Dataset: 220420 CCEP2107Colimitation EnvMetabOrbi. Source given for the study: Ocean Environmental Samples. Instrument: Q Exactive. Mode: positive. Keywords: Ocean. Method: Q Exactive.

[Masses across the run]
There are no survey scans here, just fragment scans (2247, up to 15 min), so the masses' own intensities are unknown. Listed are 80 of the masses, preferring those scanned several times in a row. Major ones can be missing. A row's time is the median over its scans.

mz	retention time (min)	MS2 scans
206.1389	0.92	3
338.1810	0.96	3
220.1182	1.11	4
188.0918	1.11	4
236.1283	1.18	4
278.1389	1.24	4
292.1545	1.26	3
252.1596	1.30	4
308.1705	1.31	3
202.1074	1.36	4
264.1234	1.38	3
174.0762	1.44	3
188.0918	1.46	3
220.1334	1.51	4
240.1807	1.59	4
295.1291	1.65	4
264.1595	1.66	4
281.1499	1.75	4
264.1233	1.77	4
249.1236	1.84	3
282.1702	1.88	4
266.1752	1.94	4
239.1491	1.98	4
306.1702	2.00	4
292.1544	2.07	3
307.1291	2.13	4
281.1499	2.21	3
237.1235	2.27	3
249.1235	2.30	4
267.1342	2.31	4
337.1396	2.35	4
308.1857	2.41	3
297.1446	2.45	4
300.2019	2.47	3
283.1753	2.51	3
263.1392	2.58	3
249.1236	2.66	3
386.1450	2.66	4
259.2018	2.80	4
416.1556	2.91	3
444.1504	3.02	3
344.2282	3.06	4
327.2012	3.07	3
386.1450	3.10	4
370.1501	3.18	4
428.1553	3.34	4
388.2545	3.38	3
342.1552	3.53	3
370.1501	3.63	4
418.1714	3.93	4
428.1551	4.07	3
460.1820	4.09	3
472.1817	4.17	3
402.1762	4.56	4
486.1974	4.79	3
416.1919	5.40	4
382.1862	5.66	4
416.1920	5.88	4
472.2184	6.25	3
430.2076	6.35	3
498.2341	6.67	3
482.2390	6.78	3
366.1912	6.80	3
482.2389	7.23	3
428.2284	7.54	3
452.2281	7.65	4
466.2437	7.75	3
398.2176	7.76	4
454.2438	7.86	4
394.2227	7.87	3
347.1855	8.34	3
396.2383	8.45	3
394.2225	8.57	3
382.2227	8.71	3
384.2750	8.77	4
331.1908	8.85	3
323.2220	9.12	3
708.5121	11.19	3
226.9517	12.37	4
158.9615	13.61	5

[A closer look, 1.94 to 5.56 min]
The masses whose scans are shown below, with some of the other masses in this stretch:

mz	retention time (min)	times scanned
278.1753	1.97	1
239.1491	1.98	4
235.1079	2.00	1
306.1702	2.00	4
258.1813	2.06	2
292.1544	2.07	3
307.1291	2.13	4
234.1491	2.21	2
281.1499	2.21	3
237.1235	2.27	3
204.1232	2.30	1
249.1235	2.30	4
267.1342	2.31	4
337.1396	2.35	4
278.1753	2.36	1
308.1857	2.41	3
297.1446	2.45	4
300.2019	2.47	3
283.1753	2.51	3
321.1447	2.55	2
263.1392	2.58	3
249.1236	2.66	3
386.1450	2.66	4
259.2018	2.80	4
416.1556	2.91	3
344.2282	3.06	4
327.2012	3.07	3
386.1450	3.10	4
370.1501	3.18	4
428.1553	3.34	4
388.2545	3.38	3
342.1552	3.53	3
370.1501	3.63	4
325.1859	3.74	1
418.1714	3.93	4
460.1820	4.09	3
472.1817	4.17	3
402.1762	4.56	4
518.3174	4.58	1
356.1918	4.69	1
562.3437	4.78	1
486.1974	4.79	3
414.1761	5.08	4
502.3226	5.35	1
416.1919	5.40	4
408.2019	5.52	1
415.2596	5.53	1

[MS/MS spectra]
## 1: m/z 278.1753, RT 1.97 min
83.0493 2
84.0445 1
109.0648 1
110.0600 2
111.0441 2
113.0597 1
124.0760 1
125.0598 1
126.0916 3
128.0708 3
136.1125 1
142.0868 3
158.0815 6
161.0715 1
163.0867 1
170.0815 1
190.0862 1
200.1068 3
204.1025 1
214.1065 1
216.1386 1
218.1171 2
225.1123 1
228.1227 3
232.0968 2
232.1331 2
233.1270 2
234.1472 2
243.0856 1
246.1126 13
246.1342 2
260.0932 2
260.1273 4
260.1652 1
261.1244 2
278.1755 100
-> Tentative composition C16H24NO3+.

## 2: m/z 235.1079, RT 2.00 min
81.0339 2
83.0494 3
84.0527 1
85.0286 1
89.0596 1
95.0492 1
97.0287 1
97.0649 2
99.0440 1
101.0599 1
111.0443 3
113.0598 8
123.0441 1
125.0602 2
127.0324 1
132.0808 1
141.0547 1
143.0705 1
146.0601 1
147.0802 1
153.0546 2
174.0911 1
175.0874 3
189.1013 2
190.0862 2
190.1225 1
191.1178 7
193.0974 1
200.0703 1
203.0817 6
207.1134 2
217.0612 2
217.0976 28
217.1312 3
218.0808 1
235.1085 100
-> The ion is C12H15N2O3+. Estimated probability 1.00.
Peak formulas, by exact mass:
  235.1085 precursor
  218.0808 C12H12NO3+ (NH3 lost)
  217.0976 C12H13N2O2+ (H2O lost)
  207.1134 C11H15N2O2+ (CO lost)
  203.0817 C11H11N2O2+ (CH4O lost)
  191.1178 C11H15N2O+ (CO2 lost)
  190.0862 C11H12NO2+ (CH3NO lost)
  175.0874 C10H11N2O+ (C2H4O2 lost)
  174.0911 C11H12NO+ (CH3NO2 lost)
  153.0546 C8H9O3+ (C4H6N2 lost)
  146.0601 C9H8NO+ (C3H7NO2 lost)
  125.0602 C7H9O2+
  113.0598 C6H9O2+
  111.0443 C6H7O2+
  101.0599 C5H9O2+
  97.0649 C6H9O+
  97.0287 C5H5O2+
  85.0286 C4H5O2+
  83.0494 C5H7O+
  81.0339 C5H5O+

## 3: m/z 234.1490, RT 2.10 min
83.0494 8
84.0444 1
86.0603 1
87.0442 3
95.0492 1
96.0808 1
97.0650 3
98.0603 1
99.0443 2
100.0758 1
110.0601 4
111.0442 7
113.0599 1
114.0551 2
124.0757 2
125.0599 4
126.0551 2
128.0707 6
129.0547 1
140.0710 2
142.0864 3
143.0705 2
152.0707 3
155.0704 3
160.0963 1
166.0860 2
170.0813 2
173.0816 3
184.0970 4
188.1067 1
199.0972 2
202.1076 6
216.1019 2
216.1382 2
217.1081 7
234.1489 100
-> The ion is C14H20NO2+. Estimated probability 1.00.
Peak formulas, by exact mass:
  234.1489 precursor
  216.1382 C14H18NO+ (H2O lost)
  188.1067 C12H14NO+ (C2H6O lost)
  166.0860 C9H12NO2+ (C5H8 lost)
  152.0707 C8H10NO2+ (C6H10 lost)
  142.0864 C7H12NO2+ (C7H8 lost)
  140.0710 C7H10NO2+ (C7H10 lost)
  128.0707 C6H10NO2+
  126.0551 C6H8NO2+
  125.0599 C7H9O2+
  124.0757 C7H10NO+
  114.0551 C5H8NO2+
  113.0599 C6H9O2+
  111.0442 C6H7O2+
  110.0601 C6H8NO+
  100.0758 C5H10NO+
  99.0443 C5H7O2+
  98.0603 C5H8NO+
  97.0650 C6H9O+
  96.0808 C6H10N+
  95.0492 C6H7O+
  87.0442 C4H7O2+
  86.0603 C4H8NO+
  84.0444 C4H6NO+
  83.0494 C5H7O+

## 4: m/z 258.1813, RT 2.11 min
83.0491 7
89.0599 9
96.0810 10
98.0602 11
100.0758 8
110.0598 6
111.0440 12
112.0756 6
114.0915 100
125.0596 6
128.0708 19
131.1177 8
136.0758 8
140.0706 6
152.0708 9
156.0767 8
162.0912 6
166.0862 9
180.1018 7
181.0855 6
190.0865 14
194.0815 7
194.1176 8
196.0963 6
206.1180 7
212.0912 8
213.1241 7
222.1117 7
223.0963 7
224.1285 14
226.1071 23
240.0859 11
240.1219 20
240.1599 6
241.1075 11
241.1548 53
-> Tentative composition C12H24N3O3+. Estimated probability 0.72.
Peak formulas, by exact mass:
  241.1548 C12H21N2O3+ (NH3 lost)
  213.1241 C10H17N2O3+ (C2H7N lost)
  194.1176 C11H16NO2+
  180.1018 C10H14NO2+
  166.0862 C9H12NO2+
  162.0912 C10H12NO+
  156.0767 C6H10N3O2+
  140.0706 C7H10NO2+
  136.0758 C8H10NO+
  131.1177 C6H15N2O+
  128.0708 C6H10NO2+
  125.0596 C7H9O2+
  114.0915 C6H12NO+
  112.0756 C6H10NO+
  111.0440 C6H7O2+
  110.0598 C6H8NO+
  100.0758 C5H10NO+
  98.0602 C5H8NO+
  96.0810 C6H10N+
  83.0491 C5H7O+

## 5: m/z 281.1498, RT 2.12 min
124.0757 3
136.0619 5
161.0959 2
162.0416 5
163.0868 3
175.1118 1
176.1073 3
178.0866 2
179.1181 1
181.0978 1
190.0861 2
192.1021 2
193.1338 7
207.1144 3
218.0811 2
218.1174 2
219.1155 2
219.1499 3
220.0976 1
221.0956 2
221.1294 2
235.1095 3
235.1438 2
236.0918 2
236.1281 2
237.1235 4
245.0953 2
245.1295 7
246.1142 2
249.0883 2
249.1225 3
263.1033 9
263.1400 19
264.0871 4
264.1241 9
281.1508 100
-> Tentative composition C14H21N2O4+. Estimated probability 0.57.
Peak formulas, by exact mass:
  281.1508 precursor
  264.1241 C14H18NO4+ (NH3 lost)
  263.1400 C14H19N2O3+ (H2O lost)
  245.1295 C14H17N2O2+ (2 H2O lost)
  237.1235 C12H17N2O3+ (C2H4O lost)
  236.1281 C13H18NO3+ (CH3NO lost)
  236.0918 C12H14NO4+ (C2H7N lost)
  235.1438 C13H19N2O2+ (CH2O2 lost)
  221.1294 C12H17N2O2+ (C2H4O2 lost)
  220.0976 C12H14NO3+ (C2H7NO lost)
  219.1499 C13H19N2O+ (CH2O3 lost)
  218.1174 C13H16NO2+ (CH5NO2 lost)
  218.0811 C12H12NO3+
  193.1338 C11H17N2O+ (C3H4O3 lost)
  192.1021 C11H14NO2+ (C3H7NO2 lost)
  190.0861 C11H12NO2+ (C3H9NO2 lost)
  181.0978 C9H13N2O2+
  179.1181 C10H15N2O+
  178.0866 C10H12NO2+
  176.1073 C11H14NO+
  175.1118 C12H15O+
  163.0868 C9H11N2O+
  162.0416 C8H6N2O2+•
  161.0959 C11H13O+
  124.0757 C7H10NO+

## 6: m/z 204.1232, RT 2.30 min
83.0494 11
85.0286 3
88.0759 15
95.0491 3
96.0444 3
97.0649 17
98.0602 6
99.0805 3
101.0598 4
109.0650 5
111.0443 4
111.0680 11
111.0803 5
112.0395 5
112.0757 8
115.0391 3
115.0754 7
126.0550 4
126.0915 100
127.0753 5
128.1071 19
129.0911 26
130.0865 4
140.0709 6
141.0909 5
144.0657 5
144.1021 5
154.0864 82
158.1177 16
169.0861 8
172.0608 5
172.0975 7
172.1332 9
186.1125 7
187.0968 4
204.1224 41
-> The ion is C9H18NO4+. Estimated probability 1.00.
Peak formulas, by exact mass:
  204.1224 precursor
  187.0968 C9H15O4+ (NH3 lost)
  186.1125 C9H16NO3+ (H2O lost)
  172.0975 C8H14NO3+ (CH4O lost)
  169.0861 C9H13O3+ (H2O + NH3 lost)
  158.1177 C8H16NO2+ (CH2O2 lost)
  154.0864 C8H12NO2+
  144.1021 C7H14NO2+ (C2H4O2 lost)
  144.0657 C6H10NO3+ (C3H8O lost)
  141.0909 C8H13O2+ (CH5NO2 lost)
  140.0709 C7H10NO2+
  129.0911 C7H13O2+ (C2H5NO2 lost)
  128.1071 C7H14NO+ (C2H4O3 lost)
  127.0753 C7H11O2+ (C2H7NO2 lost)
  126.0915 C7H12NO+ (C2H6O3 lost)
  126.0550 C6H8NO2+
  115.0754 C6H11O2+ (C3H7NO2 lost)
  112.0757 C6H10NO+ (C3H8O3 lost)
  112.0395 C5H6NO2+
  111.0803 C7H11O+ (C2H7NO3 lost)
  109.0650 C7H9O+
  98.0602 C5H8NO+
  97.0649 C6H9O+
  88.0759 C4H10NO+
  83.0494 C5H7O+

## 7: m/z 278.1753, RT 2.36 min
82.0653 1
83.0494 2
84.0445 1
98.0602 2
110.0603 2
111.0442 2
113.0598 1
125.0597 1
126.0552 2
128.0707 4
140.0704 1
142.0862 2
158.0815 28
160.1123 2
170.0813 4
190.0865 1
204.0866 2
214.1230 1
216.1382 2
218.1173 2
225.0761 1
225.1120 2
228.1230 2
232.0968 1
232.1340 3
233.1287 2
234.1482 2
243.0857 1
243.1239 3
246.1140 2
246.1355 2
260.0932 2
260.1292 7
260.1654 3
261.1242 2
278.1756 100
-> The ion is C16H24NO3+. Estimated probability 0.98.
Peak formulas, by exact mass:
  278.1756 precursor
  260.1654 C16H22NO2+ (H2O lost)
  234.1482 C14H20NO2+ (C2H4O lost)
  232.1340 C14H18NO2+ (C2H6O lost)
  218.1173 C13H16NO2+ (C3H8O lost)
  216.1382 C14H18NO+ (C2H6O2 lost)
  214.1230 C14H16NO+
  190.0865 C11H12NO2+ (C5H12O lost)
  170.0813 C8H12NO3+
  160.1123 C11H14N+
  158.0815 C7H12NO3+
  142.0862 C7H12NO2+
  128.0707 C6H10NO2+
  126.0552 C6H8NO2+
  111.0442 C6H7O2+
  110.0603 C6H8NO+
  98.0602 C5H8NO+
  84.0445 C4H6NO+
  83.0494 C5H7O+
  82.0653 C5H8N+

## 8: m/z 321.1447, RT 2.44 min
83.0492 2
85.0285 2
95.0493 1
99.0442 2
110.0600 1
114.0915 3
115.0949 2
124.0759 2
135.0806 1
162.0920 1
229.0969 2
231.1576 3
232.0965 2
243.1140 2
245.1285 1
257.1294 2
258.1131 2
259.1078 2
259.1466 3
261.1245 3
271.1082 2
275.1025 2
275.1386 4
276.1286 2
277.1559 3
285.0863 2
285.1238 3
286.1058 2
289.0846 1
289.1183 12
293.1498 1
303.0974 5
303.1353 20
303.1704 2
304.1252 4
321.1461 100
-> The ion is C16H21N2O5+.

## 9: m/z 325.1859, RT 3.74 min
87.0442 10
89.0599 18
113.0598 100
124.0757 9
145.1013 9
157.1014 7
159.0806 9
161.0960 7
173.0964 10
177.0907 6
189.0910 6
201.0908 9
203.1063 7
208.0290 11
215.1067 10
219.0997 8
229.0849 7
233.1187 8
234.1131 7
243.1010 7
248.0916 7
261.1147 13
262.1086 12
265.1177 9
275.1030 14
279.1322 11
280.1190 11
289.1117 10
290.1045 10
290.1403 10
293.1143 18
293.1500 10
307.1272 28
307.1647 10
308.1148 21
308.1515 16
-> Tentative composition C14H29O8+.

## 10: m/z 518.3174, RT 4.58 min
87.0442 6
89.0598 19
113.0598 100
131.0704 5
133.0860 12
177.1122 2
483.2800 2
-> C22H48NO12+; most likely C22H44O12 as [M+NH4]+. No structure assigned. Estimated probability 0.88.
Peak formulas, by exact mass:
  133.0860 C6H13O3+
  131.0704 C6H11O3+
  113.0598 C6H9O2+
  89.0598 C4H9O2+
  87.0442 C4H7O2+

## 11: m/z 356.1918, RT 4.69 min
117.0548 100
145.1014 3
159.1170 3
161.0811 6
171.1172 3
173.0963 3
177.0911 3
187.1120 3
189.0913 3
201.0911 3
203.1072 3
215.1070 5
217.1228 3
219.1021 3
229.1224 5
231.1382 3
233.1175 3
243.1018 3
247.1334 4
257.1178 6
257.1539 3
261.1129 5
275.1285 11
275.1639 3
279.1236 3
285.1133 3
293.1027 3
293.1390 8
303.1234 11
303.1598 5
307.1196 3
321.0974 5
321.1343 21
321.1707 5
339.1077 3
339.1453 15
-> Tentatively COC(=O)COCCOCCOCCOCCOCC(=O)OC or a related isomer (C14H26O9, [M+NH4]+). Estimated probability 0.51.
Peak formulas, by exact mass:
  161.0811 C7H13O4+
  117.0548 C5H9O3+
Possible structures for C14H26O9 [M+NH4]+ (probability):
  COC(=O)COCCOCCOCCOCCOCC(=O)OC, p=8%
  O=C(O)CCOCCOCCOCCOCCOCCC(=O)O, p=5%
  other, p=87%

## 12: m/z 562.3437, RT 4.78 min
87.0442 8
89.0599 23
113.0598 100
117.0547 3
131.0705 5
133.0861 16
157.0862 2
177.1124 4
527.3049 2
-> C24H52NO13+; most likely C24H48O13 as [M+NH4]+. No structure assigned. Estimated probability 0.90. Class: Organooxygen compounds. This scan alone may not settle the call.
Peak formulas, by exact mass:
  133.0861 C6H13O3+
  131.0705 C6H11O3+
  113.0598 C6H9O2+
  89.0599 C4H9O2+
  87.0442 C4H7O2+
Possible structures for C24H48O13 [M+NH4]+ (probability):
  CC(=O)OCCOCCOCCOCCOCCOCCOCCOCCOCCOCCOCCO (in silico), p=20%
  other, p=80%

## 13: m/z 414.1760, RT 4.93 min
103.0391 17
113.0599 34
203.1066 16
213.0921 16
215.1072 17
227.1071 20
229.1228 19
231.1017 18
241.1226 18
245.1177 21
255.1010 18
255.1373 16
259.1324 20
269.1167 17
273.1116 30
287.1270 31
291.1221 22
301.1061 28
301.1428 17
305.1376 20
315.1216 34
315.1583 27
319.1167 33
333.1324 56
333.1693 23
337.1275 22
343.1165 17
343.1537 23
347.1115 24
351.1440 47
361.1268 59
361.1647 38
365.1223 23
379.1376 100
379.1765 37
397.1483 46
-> C19H28NO9+; most likely C19H24O9 as [M+NH4]+. No structure assigned.

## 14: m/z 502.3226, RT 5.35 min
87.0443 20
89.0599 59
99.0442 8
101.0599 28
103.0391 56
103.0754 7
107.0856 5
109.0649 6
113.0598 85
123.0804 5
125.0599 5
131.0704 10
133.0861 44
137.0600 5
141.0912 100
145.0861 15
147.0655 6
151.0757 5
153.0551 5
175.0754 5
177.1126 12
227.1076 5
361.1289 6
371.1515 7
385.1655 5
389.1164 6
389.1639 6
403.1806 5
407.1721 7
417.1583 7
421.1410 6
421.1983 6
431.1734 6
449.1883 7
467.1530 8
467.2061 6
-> C22H48NO11+; most likely C22H44O11 as [M+NH4]+. No structure assigned. Estimated probability 0.88.
Peak formulas, by exact mass:
  227.1076 C15H15O2+
  177.1126 C8H17O4+
  175.0754 C11H11O2+
  153.0551 C8H9O3+
  151.0757 C9H11O2+
  147.0655 C6H11O4+
  145.0861 C7H13O3+
  141.0912 C8H13O2+
  137.0600 C8H9O2+
  133.0861 C6H13O3+
  131.0704 C6H11O3+
  125.0599 C7H9O2+
  123.0804 C8H11O+
  113.0598 C6H9O2+
  109.0649 C7H9O+
  107.0856 C8H11+
  103.0754 C5H11O2+
  103.0391 C4H7O3+
  101.0599 C5H9O2+
  99.0442 C5H7O2+
  89.0599 C4H9O2+
  87.0443 C4H7O2+

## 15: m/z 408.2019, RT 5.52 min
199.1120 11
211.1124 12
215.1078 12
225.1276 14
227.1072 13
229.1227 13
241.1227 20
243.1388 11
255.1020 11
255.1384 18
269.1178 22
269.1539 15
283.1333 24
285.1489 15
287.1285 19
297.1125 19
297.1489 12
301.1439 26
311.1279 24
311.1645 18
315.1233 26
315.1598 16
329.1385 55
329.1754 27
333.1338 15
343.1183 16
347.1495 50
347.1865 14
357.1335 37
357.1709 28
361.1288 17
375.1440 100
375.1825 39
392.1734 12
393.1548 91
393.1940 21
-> Reads as metal adduct ion. Estimated probability 0.80.

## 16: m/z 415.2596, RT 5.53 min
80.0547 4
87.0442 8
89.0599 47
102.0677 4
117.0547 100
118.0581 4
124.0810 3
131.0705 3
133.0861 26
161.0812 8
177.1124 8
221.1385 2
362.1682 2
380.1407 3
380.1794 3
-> By mass alone: 161.0812 C7H13O4+, 133.0861 C6H13O3+, 117.0547 C5H9O3+, 89.0599 C4H9O2+, 87.0442 C4H7O2+. Possible markers: 133.0861 (polyethylene glycol unit), 89.0599 (polyethylene glycol unit).

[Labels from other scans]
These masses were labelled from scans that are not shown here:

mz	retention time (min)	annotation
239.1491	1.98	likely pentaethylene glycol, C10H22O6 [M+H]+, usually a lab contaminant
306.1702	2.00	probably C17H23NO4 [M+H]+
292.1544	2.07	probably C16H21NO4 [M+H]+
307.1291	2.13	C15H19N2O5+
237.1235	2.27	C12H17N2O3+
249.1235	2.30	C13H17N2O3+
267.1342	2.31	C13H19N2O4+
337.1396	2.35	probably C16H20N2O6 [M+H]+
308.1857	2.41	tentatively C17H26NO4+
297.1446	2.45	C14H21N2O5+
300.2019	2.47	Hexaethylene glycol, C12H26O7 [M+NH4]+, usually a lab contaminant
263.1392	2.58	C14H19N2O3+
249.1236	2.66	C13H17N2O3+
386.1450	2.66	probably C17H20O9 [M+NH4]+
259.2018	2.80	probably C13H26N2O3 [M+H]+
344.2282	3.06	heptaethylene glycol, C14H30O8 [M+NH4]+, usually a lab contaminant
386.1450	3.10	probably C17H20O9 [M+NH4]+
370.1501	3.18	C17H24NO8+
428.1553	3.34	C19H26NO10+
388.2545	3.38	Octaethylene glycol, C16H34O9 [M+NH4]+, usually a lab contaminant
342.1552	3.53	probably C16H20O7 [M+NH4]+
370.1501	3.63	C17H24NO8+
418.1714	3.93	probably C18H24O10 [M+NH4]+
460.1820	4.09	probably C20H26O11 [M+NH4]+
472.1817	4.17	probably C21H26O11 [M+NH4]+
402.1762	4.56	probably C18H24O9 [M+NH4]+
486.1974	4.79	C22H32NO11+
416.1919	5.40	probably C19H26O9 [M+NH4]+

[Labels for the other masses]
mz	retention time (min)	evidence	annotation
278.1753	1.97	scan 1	tentatively C16H24NO3+
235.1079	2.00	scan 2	C12H15N2O3+
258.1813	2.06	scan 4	tentatively C12H24N3O3+
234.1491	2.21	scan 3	C14H20NO2+
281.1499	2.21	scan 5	tentatively C14H21N2O4+
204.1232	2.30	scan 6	C9H18NO4+
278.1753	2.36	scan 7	C16H24NO3+
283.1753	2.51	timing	probably [M+H]+ of the molecule that gives 300.2019 (Hexaethylene glycol), usually a lab contaminant
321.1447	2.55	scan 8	probably C16H21N2O5+
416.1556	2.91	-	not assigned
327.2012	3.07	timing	probably [M+H]+ of the molecule that gives 344.2282 (heptaethylene glycol), usually a lab contaminant
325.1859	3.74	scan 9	tentatively C14H29O8+
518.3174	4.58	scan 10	probably C22H44O12 [M+NH4]+, in a PEG-type series, so probably a contaminant
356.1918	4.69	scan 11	tentatively COC(=O)COCCOCCOCCOCCOCC(=O)OC or an isomer, C14H26O9 [M+NH4]+, usually a lab contaminant
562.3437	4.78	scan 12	probably C24H48O13 [M+NH4]+, in a PEG-type series, so probably a contaminant
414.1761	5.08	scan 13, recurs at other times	probably C19H24O9 [M+NH4]+ (perhaps background, or a peak's tail)
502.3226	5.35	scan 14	probably C22H44O11 [M+NH4]+
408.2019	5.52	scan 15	probably a metal adduct ion
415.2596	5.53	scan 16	not assigned

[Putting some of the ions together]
- At 2.47 min, 2 masses probably come from one molecule, Hexaethylene glycol (C12H26O7), usually a lab contaminant: 300.2019 [M+NH4]+ and 283.1753 [M+H]+.
- At 3.06 min, 2 masses probably come from one molecule, heptaethylene glycol (C14H30O8), usually a lab contaminant: 344.2282 [M+NH4]+ and 327.2012 [M+H]+.